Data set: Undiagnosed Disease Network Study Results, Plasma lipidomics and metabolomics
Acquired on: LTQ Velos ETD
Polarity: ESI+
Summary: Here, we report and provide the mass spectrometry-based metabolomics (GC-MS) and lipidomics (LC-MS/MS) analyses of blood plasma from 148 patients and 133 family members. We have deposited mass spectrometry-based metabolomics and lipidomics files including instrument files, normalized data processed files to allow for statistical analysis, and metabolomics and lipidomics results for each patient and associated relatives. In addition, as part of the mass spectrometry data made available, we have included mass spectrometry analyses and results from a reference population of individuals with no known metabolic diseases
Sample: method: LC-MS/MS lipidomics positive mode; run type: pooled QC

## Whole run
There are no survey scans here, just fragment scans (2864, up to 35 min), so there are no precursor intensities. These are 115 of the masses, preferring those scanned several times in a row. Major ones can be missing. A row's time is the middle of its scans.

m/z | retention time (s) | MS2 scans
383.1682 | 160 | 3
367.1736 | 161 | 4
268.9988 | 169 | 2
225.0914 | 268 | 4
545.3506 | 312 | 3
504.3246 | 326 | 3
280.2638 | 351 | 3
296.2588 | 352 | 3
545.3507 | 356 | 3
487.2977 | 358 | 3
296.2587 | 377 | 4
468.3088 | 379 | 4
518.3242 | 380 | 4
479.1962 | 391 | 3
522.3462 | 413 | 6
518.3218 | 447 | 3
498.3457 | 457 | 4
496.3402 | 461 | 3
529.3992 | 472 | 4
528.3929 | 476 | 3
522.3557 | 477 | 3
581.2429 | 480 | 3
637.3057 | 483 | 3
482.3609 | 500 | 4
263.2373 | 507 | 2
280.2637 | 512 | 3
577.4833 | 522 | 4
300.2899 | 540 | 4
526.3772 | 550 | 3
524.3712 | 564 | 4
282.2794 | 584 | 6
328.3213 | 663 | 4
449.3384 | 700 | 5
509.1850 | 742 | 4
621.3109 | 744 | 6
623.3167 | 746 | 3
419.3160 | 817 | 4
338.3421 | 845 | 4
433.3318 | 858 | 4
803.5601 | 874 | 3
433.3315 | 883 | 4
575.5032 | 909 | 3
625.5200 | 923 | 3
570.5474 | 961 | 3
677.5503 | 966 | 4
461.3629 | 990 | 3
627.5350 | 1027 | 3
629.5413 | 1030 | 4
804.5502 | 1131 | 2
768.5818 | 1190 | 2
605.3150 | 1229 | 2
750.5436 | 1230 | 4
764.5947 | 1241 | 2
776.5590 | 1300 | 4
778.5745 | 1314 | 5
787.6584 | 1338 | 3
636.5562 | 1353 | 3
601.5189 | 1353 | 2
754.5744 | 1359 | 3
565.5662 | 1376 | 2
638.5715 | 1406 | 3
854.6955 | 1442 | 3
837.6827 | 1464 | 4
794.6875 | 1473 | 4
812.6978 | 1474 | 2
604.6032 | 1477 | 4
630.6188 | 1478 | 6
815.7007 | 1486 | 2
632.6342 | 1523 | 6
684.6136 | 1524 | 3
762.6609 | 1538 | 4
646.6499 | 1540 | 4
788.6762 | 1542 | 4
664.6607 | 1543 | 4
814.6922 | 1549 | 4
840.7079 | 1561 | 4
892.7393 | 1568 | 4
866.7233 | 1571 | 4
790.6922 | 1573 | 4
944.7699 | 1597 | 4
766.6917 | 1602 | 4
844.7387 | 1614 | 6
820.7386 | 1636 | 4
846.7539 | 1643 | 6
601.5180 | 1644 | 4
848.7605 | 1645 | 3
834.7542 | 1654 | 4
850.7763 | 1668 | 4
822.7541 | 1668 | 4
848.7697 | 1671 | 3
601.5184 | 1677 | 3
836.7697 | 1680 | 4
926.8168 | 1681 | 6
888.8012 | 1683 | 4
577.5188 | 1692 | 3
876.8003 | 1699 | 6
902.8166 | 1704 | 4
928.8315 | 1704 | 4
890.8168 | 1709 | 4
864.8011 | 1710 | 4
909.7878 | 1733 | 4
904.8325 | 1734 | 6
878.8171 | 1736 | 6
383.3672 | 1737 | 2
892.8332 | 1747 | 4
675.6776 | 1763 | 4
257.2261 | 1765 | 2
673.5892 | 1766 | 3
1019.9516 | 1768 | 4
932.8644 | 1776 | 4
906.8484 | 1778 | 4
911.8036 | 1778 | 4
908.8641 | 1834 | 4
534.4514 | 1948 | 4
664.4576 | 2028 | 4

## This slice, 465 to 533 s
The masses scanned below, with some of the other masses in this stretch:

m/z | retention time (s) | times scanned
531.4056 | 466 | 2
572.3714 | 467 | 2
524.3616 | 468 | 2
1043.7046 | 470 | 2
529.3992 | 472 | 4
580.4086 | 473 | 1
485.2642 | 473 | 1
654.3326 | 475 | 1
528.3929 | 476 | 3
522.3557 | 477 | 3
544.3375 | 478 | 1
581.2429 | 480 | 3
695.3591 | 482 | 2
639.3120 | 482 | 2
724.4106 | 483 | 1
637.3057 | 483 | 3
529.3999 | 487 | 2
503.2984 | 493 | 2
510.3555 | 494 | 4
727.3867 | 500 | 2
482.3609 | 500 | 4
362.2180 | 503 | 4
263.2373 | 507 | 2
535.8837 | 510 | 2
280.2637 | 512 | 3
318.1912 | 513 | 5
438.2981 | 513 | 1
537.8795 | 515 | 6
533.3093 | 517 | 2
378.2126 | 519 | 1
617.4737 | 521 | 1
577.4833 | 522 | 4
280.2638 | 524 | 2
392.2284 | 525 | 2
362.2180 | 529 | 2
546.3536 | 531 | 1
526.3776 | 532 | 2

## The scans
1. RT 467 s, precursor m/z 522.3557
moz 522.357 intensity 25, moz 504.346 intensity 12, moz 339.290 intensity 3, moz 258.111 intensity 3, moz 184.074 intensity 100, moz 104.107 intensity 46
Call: lysophosphatidylcholine; LPC 18:1; C26H52NO7P; [M+H]+.
Annotated peaks: 104.107 C5H14NO+ | 184.074 C5H15NO4P+ | 504.346 C26H51NO6P+ (loss of H2O) | 522.357 C26H53NO7P+ precursor

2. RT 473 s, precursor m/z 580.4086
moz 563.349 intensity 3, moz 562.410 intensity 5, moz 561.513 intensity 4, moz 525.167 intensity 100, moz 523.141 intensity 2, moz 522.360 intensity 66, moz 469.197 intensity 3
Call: Best ion formula, uncertain: C28H59N3O7P+. This scan alone may not settle the call. Much of the strong signal is not assigned to this ion.

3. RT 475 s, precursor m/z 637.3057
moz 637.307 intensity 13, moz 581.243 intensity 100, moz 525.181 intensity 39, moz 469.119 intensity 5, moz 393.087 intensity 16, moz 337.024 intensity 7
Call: Best ion formula, uncertain: C33H51O8P2+. This ion alone may not settle the call. Confidence 0.70.
Annotated peaks: 337.024 C11H15O8P2+ | 393.087 C15H23O8P2+ | 469.119 C21H27O8P2+ | 525.181 C25H35O8P2+ | 581.243 C29H43O8P2+ (loss of C4H8) | 637.307 C33H51O8P2+ precursor

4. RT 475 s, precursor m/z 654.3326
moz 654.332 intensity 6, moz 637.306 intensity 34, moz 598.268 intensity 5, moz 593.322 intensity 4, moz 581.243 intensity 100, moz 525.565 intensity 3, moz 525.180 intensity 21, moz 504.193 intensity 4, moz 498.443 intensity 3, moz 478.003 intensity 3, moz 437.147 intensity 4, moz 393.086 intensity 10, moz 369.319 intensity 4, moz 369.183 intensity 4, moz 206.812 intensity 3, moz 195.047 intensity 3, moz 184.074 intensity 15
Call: Best ion formula, uncertain: C33H54NO8P2+. Confidence 0.58.
Annotated peaks: 184.074 C5H15NO4P+ | 369.183 C19H30O5P+ | 393.086 C15H23O8P2+ | 525.180 C25H35O8P2+ | 581.243 C29H43O8P2+ (loss of C4H11N) | 598.268 C29H46NO8P2+ (loss of C4H8) | 637.306 C33H51O8P2+ (loss of NH3) | 654.332 C33H54NO8P2+ precursor
Possible structures for C33H50O8P2 [M+NH4]+ (probability): CC(C)(C)c1ccc(OP2(=O)OCC3(CO2)COP(=O)(Oc2ccc(C(C)(C)C)cc2C(C)(C)C)OC3)c(C(C)(C)C)c1: 33% | none of these: 67%

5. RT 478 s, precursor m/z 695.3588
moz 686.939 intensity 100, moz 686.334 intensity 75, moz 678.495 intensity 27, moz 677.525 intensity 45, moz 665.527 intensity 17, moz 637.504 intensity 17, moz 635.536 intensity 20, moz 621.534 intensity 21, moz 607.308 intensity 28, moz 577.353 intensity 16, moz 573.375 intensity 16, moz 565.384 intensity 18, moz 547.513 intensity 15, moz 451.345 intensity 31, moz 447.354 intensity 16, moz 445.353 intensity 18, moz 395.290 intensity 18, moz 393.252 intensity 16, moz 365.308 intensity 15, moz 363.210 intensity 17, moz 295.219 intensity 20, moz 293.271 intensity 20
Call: Best ion formula, uncertain: C35H57N2O8P2+. This ion alone may not settle the call.

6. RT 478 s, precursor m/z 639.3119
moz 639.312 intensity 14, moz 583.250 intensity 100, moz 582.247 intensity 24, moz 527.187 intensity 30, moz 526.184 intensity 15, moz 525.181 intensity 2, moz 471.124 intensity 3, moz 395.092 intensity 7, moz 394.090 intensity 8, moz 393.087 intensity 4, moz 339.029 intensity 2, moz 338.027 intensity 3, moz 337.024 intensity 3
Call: Mass differences fit C4H8 to 583.250. Candidate ion formulas, none certain: C31H47N2O12+ 0.13.

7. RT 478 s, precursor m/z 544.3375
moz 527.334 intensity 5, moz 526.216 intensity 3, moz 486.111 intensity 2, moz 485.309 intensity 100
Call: Comes out with scan 1, and the two masses fit one molecule, C26H52NO7P, as [M+H]+ there and [M+Na]+ here. So this ion is probably C26H52NNaO7P+.

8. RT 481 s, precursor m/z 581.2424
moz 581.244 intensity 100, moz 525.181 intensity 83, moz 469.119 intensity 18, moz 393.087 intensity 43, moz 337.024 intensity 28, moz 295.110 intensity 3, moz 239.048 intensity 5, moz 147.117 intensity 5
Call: Mass differences fit C4H8 to 525.181. Small ions: 147.117 C11H15+. Candidate ion formulas, none certain: C30H37N4O6S+ 0.13.

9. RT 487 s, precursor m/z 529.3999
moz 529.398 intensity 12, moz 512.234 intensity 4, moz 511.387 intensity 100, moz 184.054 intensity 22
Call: Ion formula C32H53N2O4+; adduct and structure open. This scan alone may not settle the call.

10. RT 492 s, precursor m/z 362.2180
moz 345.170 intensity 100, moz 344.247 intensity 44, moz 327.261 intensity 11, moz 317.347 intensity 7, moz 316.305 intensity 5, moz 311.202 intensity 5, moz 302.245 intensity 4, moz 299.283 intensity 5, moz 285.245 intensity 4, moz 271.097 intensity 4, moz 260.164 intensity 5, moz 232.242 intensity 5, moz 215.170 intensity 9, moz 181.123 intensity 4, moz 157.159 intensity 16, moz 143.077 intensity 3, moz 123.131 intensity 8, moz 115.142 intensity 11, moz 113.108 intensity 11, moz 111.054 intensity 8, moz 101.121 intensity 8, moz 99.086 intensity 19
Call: Best ion formula, uncertain: C17H32NO7+. This scan alone may not settle the call.

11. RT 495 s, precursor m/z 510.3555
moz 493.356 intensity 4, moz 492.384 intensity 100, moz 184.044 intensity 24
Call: Best ion formula, uncertain: C25H53NO7P+. Much of the strong signal is not assigned to this ion.

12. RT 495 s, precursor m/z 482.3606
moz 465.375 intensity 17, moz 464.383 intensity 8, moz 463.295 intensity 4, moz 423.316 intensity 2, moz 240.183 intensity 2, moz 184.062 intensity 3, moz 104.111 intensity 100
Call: Ion formula C24H53NO6P+; adduct and structure open. This scan alone may not settle the call.

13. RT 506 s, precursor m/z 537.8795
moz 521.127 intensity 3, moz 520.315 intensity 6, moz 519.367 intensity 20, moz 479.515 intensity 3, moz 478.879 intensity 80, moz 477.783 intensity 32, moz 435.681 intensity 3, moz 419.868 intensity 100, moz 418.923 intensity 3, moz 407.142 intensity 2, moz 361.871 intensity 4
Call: Reads as inorganic or metal-containing ion. Confidence 0.80.

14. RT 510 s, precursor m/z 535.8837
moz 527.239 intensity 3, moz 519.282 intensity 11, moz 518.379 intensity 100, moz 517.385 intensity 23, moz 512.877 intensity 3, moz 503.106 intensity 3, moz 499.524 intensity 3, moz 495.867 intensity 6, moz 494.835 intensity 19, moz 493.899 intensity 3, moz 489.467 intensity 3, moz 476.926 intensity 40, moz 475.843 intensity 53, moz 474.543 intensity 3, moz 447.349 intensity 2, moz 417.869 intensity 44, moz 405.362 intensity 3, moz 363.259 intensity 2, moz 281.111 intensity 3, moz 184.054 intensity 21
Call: Reads as inorganic or metal-containing ion. This scan alone may not settle the call. Confidence 0.78.

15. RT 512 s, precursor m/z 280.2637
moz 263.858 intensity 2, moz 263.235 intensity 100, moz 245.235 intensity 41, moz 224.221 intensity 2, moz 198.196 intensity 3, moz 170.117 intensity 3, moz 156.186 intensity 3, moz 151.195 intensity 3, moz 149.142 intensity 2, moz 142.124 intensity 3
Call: Ion formula C18H34NO+; adduct and structure open. This scan alone may not settle the call.

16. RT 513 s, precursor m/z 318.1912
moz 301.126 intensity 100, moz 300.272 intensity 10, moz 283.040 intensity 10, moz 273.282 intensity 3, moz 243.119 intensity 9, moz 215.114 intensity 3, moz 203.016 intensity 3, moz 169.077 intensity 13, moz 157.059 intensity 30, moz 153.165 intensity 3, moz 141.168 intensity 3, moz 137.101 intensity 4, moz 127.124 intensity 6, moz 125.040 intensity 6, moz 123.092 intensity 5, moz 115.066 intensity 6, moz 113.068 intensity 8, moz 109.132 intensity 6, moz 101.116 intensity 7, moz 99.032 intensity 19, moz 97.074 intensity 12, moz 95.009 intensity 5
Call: Ion formula C15H28NO6+; adduct and structure open. This scan alone may not settle the call. Much of the strong signal is not assigned to this ion.

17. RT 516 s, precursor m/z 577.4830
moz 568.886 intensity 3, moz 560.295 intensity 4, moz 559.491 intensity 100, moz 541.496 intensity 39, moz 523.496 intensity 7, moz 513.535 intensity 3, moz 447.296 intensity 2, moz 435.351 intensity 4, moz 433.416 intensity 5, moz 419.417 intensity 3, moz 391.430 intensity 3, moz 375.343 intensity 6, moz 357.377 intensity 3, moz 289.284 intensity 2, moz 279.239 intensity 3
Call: Ion formula C36H65O5+; adduct and structure open. This scan alone may not settle the call. Much of the strong signal is not assigned to this ion.

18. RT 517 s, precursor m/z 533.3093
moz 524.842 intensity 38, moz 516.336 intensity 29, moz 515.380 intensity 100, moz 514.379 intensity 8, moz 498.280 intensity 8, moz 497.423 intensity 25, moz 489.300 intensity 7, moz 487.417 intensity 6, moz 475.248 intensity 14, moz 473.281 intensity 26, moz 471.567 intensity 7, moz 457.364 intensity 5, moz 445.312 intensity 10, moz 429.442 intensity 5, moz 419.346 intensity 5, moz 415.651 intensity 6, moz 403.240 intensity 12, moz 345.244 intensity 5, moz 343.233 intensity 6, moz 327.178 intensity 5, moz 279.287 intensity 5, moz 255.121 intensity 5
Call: Best ion formula, uncertain: C28H46NaO8+. This scan alone may not settle the call.

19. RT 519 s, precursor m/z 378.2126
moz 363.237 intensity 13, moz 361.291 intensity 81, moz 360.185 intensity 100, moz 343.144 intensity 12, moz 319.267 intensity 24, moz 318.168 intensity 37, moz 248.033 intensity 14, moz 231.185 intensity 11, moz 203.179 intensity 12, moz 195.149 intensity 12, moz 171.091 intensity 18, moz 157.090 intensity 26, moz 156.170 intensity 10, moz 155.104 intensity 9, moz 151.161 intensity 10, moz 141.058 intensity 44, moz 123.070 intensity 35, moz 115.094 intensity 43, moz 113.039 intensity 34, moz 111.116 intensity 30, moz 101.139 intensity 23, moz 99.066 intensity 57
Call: Best ion formula, uncertain: C17H32NO8+. This scan alone may not settle the call.

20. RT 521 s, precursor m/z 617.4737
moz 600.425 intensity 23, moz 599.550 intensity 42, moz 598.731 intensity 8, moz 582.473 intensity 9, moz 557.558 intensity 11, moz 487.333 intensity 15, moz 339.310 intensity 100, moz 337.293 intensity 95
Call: Best ion formula, uncertain: C36H66NaO6+. This scan alone may not settle the call.

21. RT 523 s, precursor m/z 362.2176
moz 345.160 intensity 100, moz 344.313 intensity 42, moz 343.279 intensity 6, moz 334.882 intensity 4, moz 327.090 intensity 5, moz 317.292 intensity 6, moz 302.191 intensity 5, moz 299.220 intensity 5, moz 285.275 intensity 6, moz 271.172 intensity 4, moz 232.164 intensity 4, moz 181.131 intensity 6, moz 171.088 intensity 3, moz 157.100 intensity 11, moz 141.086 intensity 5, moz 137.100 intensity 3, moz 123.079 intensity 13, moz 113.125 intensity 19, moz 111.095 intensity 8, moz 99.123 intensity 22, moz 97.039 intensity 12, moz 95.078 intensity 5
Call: Ion formula C17H32NO7+; adduct and structure open. This scan alone may not settle the call.

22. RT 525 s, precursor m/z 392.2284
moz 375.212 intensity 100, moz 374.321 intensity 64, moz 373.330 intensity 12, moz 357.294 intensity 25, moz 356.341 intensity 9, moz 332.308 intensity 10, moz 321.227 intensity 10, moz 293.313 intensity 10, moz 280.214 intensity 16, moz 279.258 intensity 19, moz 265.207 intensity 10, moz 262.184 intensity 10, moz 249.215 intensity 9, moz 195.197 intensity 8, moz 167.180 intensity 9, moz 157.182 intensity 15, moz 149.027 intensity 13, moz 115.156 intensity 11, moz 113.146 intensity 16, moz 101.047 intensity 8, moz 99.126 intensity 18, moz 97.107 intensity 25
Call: Best ion formula, uncertain: C18H34NO8+. This scan alone may not settle the call.

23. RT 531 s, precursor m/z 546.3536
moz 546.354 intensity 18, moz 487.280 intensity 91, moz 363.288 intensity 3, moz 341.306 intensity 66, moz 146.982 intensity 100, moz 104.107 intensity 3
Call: Likely the lipid LPC 18:0 (C26H54NO7P, [M+Na]+). Confidence 0.74.
Annotated peaks: 146.982 C2H5NaO4P+ | 341.306 C21H41O3+ | 487.280 C23H45NaO7P+ (loss of C3H9N) | 546.354 C26H54NNaO7P+ precursor

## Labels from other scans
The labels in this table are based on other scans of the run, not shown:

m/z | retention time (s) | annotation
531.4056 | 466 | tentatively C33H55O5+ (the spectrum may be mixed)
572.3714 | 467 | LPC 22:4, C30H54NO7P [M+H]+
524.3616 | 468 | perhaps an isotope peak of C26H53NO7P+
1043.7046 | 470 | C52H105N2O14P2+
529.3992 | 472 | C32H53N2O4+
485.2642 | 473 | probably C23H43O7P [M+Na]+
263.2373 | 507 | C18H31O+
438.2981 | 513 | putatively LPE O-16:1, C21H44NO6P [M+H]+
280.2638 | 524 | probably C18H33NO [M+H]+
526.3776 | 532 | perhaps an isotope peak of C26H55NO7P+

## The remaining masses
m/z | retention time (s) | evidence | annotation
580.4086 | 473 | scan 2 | tentatively C28H59N3O7P+ (the spectrum may be mixed)
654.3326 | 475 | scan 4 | tentatively C33H54NO8P2+
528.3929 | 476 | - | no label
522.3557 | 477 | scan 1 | LPC 18:1, C26H52NO7P [M+H]+
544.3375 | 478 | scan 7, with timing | probably [M+Na]+ of the molecule that gives 522.3557 (LPC 18:1)
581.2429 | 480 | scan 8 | no label
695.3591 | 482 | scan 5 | tentatively C35H57N2O8P2+
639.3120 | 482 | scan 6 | no label
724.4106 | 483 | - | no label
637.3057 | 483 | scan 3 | tentatively C33H51O8P2+
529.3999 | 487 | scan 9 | probably C32H53N2O4+
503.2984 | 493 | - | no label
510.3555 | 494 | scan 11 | tentatively C25H53NO7P+ (the spectrum may be mixed)
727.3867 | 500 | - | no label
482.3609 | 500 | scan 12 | probably C24H53NO6P+
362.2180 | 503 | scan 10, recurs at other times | tentatively C17H32NO7+ (perhaps background, or a peak's tail)
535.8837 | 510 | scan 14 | probably an inorganic or metal-containing ion
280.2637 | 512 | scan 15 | probably C18H34NO+
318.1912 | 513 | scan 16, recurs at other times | probably C15H28NO6+ (the spectrum may be mixed) (perhaps background, or a peak's tail)
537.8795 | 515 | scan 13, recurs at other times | probably an inorganic or metal-containing ion (perhaps background, or a peak's tail)
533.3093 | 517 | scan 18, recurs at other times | tentatively C28H46NaO8+ (perhaps background, or a peak's tail)
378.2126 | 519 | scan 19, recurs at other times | tentatively C17H32NO8+ (perhaps background, or a peak's tail)
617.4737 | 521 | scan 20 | tentatively C36H66NaO6+
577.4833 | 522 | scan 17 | probably C36H65O5+ (the spectrum may be mixed)
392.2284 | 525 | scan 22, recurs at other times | tentatively C18H34NO8+ (perhaps background, or a peak's tail)
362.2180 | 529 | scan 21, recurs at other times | probably C17H32NO7+ (perhaps background, or a peak's tail)
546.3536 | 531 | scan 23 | likely LPC 18:0, C26H54NO7P [M+Na]+

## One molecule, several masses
- At 477 s, 2 masses probably come from one molecule, LPC 18:1 (C26H52NO7P): 522.3557 [M+H]+ and 544.3375 [M+Na]+.